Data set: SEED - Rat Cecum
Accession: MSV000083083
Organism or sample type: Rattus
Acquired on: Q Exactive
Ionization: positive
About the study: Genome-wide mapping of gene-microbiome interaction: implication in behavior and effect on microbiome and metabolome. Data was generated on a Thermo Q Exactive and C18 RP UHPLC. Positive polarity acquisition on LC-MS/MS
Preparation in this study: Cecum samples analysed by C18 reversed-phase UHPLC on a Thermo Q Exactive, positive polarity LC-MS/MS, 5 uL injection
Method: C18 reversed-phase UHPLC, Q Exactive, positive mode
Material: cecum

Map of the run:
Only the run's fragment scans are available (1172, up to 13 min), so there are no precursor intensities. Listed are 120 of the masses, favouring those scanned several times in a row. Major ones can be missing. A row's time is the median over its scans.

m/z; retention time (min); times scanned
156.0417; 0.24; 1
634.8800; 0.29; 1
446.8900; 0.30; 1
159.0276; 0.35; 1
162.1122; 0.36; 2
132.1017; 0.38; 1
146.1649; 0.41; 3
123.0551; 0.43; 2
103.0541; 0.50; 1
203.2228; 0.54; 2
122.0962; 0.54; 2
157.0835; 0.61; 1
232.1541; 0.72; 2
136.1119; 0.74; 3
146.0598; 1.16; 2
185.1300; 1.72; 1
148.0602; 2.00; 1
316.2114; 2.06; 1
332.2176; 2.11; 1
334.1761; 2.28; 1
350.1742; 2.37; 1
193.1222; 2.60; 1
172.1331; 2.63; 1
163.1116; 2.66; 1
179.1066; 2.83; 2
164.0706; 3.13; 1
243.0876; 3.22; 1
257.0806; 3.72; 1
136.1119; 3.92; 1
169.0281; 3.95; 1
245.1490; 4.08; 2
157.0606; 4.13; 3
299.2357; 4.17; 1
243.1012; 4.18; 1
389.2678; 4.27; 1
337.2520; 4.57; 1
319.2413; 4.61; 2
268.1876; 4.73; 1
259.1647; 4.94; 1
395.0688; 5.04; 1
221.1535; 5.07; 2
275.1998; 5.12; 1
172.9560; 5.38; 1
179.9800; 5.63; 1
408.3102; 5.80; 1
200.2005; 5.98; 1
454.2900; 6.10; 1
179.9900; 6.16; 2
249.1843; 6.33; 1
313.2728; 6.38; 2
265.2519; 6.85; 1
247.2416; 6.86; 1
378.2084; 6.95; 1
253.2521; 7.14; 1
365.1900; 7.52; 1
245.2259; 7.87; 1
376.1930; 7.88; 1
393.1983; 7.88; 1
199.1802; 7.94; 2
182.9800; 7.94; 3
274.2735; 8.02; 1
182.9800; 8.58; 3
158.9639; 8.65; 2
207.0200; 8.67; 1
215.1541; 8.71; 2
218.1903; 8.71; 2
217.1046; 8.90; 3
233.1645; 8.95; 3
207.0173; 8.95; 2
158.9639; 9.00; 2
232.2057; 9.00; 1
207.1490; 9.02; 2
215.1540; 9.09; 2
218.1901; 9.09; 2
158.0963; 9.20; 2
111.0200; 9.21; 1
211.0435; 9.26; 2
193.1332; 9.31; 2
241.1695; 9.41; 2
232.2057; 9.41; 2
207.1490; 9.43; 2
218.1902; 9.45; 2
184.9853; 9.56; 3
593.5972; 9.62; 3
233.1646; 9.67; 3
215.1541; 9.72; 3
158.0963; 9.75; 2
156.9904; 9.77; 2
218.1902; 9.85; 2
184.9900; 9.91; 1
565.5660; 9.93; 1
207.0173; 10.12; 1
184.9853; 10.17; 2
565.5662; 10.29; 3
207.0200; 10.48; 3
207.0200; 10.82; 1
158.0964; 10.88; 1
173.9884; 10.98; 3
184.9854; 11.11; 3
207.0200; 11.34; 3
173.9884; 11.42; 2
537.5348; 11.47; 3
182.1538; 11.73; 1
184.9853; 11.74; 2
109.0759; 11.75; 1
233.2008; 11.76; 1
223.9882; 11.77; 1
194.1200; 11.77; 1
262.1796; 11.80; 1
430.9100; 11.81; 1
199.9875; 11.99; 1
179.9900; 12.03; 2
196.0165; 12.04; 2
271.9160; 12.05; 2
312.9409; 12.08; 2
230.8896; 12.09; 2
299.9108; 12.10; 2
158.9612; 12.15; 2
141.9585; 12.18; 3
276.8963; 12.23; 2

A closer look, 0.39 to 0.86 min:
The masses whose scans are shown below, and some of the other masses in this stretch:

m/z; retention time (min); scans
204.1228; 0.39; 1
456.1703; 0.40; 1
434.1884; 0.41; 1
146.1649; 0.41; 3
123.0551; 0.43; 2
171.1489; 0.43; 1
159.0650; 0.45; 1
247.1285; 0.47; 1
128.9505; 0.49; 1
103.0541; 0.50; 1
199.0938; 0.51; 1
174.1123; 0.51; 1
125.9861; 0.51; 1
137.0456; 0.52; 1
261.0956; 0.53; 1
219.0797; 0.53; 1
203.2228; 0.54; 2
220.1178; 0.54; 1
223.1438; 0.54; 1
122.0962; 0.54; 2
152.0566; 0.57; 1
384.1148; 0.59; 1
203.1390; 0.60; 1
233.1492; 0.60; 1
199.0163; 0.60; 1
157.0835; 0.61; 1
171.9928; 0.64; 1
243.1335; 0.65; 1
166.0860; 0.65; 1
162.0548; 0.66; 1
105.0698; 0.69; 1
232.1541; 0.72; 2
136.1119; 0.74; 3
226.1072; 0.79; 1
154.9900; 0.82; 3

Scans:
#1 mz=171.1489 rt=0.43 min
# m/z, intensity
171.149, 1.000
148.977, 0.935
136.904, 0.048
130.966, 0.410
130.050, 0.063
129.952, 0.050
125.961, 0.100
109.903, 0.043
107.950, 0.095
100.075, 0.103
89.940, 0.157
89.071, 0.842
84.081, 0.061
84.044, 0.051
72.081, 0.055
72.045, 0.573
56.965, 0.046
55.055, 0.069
Ion formula probably C9H19N2O+.

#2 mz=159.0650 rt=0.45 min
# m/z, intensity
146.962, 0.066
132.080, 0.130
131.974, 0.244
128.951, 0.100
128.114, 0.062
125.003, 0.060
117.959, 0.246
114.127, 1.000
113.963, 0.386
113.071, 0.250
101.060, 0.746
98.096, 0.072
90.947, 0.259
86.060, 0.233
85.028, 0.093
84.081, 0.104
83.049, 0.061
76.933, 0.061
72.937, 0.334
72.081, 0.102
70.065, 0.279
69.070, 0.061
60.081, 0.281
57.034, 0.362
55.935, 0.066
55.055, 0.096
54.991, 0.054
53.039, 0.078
Fragments with one fitting formula: 113.071 C5H9N2O+, 101.060 C5H9O2+, 86.060 C4H8NO+, 57.034 C3H5O+, 55.055 C4H7+.

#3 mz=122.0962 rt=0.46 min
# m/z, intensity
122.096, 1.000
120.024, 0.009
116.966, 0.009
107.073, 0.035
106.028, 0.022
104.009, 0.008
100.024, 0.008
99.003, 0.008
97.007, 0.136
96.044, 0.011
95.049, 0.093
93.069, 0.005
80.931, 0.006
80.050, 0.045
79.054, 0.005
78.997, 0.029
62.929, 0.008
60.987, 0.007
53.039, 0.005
Neutral losses: C3H6 to 80.050. Likely formula C8H11N ([M+H]+, ion C8H12N+).

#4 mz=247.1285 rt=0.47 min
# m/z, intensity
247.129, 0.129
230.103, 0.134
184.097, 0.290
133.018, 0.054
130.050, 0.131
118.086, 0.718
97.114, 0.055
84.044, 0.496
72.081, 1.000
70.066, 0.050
Neutral losses: NH3 to 230.103, C5H7NO3 to 118.086. [M+H]+ of C10H18N2O5, probably gamma-glutamylvaline, CC(C)C(NC(=O)CCC(N)C(=O)O)C(=O)O. Estimated probability 0.71. Likely class: Carboxylic acids and derivatives.
Possible structures for C10H18N2O5 [M+H]+ (probability): gamma-glutamylvaline, CC(C)C(NC(=O)CCC(N)C(=O)O)C(=O)O, p=71%; 2-amino-5-[[(1S)-1-carboxybutyl]amino]-5-oxopentanoic acid, CCCC(NC(=O)CCC(N)C(=O)O)C(=O)O, p=4%; something else, p=25%

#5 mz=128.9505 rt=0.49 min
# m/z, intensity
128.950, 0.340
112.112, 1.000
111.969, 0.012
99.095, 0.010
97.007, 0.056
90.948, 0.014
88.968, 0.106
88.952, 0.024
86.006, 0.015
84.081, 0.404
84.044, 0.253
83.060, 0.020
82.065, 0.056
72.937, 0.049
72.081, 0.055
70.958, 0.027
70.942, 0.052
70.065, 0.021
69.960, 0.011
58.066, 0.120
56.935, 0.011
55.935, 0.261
No confident match or formula.

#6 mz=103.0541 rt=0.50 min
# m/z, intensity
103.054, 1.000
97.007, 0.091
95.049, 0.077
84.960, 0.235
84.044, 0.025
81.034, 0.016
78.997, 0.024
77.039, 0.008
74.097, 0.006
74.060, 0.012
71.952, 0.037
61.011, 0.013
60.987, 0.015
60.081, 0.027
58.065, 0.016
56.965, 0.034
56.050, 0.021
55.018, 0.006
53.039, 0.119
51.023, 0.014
Ion formula C8H7+; adduct and structure open. This scan alone may not settle the call.

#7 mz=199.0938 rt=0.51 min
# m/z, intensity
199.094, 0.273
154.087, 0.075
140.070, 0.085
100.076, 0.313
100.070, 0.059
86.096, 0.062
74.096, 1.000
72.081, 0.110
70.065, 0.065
Fragments with one fitting formula: 140.070 C7H10NO2+, 70.065 C4H8N+.

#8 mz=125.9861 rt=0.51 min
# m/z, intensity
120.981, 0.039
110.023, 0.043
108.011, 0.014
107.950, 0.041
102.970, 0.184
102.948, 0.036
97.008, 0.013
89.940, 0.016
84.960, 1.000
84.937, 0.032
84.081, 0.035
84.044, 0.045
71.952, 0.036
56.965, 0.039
Probably not a sample metabolite as such: calcium adduct ion, CaC3H4NO2+. Estimated probability 0.65.

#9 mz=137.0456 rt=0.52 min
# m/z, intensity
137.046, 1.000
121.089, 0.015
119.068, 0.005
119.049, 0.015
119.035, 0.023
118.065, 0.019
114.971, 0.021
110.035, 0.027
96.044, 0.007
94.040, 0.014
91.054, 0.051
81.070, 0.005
Neutral losses: H2O to 119.035, HCN to 110.035, HNCO to 94.040. Ion formula C5H5N4O+; adduct and structure open.

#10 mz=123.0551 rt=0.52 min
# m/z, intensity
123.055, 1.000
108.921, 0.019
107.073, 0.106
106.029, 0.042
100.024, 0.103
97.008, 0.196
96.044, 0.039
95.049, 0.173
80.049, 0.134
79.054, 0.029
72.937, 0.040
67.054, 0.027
Neutral losses: NH3 to 106.029, HCN to 96.044, HNCO to 80.049. Ion formula C6H7N2O+; adduct and structure open.

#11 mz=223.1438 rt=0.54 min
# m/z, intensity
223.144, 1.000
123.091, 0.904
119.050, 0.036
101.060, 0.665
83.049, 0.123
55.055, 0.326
Ion formula probably C12H19N2O2+. Estimated probability 0.84.

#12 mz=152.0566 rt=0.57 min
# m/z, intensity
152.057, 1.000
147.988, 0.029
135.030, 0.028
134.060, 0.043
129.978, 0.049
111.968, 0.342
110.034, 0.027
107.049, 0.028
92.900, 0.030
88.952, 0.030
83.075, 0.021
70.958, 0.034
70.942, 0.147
Assigned ions: 135.030 C5H3N4O+, 110.034 C4H4N3O+. Ion formula C5H6N5O+; adduct and structure open.

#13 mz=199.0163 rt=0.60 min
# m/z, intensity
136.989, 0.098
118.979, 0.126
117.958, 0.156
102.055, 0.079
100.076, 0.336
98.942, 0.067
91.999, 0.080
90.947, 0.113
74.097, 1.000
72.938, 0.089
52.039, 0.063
No annotation.

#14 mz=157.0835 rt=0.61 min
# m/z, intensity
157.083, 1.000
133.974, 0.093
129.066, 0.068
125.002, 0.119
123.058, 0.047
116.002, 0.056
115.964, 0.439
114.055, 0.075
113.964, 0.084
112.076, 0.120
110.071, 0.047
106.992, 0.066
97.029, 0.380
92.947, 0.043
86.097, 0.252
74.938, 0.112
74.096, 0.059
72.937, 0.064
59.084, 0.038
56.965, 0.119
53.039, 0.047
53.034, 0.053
Fragments with one fitting formula: 129.066 C5H9N2O2+, 114.055 C5H8NO2+, 112.076 C6H10NO+, 110.071 C5H8N3+, 97.029 C5H5O2+.

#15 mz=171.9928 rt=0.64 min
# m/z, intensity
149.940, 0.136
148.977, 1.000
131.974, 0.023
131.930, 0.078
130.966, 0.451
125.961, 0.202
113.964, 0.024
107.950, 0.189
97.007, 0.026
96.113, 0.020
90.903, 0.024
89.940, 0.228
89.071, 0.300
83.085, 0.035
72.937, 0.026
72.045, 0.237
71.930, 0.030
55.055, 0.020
Likely inorganic or metal-containing ion. Estimated probability 0.80.

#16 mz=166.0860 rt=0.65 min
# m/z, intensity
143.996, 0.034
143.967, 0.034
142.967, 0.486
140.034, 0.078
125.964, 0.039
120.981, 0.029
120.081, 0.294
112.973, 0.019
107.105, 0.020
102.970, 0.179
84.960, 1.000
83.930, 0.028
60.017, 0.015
Neutral losses: CH2O2 to 120.081. Ion formula C9H12NO2+; adduct and structure open. Much of the strong signal is not assigned to this ion.

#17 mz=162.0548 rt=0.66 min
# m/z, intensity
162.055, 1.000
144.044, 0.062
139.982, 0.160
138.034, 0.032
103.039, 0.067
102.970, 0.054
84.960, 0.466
Likely metal adduct ion. Estimated probability 0.53.

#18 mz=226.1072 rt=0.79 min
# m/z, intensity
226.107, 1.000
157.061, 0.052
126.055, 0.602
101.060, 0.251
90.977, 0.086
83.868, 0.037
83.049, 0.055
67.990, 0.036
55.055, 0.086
Ion formula probably C11H16NO4+. Estimated probability 0.63.
Possible structures for C11H15NO4 [M+H]+ (probability): 5-(3-hydroxy-2-methyl-4-oxo-1-pyridinyl)pentanoic acid, Cc1c(O)c(=O)ccn1CCCCC(=O)O, p=35%; something else, p=65%

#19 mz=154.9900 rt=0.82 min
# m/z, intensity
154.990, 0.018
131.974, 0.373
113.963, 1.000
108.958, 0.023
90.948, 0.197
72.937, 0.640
Likely inorganic or metal-containing ion. Estimated probability 0.80.

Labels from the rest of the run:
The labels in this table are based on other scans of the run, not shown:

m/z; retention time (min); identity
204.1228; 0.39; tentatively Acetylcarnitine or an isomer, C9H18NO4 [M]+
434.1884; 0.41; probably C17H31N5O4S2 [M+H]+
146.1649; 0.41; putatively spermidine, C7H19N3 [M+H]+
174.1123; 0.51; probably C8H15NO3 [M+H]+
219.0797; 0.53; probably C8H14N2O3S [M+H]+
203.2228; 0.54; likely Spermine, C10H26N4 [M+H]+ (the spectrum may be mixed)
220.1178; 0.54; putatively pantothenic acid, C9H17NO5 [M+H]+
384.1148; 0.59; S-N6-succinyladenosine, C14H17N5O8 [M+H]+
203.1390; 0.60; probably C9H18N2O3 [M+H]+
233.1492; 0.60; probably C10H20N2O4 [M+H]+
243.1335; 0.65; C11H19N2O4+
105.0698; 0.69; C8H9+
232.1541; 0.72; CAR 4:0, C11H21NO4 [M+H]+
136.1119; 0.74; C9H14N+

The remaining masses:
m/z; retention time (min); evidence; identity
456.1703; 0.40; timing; probably [M+Na]+ of the molecule that gives 434.1884 (C17H31N5O4S2)
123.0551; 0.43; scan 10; probably C6H7N2O+
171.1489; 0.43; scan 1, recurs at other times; tentatively C9H19N2O+ (perhaps background, or a peak's tail)
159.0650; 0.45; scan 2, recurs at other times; unlabelled (perhaps background, or a peak's tail)
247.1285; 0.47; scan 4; likely gamma-glutamylvaline, C10H18N2O5 [M+H]+
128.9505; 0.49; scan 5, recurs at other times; unlabelled (perhaps background, or a peak's tail)
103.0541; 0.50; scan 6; probably C8H7+
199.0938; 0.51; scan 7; unlabelled
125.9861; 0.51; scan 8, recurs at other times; probably a calcium adduct ion (perhaps background, or a peak's tail)
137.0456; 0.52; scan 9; probably C5H5N4O+
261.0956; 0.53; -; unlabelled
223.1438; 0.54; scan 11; tentatively C12H19N2O2+
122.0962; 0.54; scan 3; probably C8H11N [M+H]+
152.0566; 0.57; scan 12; probably C5H6N5O+
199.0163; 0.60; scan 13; unlabelled
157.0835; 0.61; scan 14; unlabelled
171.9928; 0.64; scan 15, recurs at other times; probably an inorganic or metal-containing ion (perhaps background, or a peak's tail)
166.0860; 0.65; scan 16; probably C9H12NO2+ (the spectrum may be mixed)
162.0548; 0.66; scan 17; probably a metal adduct ion
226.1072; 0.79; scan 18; tentatively C11H16NO4+
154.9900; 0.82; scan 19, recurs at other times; probably an inorganic or metal-containing ion (perhaps background, or a peak's tail)

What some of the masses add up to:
- At 0.41 min, 2 masses probably come from one molecule, C17H31N5O4S2: 434.1884 [M+H]+ and 456.1703 [M+Na]+.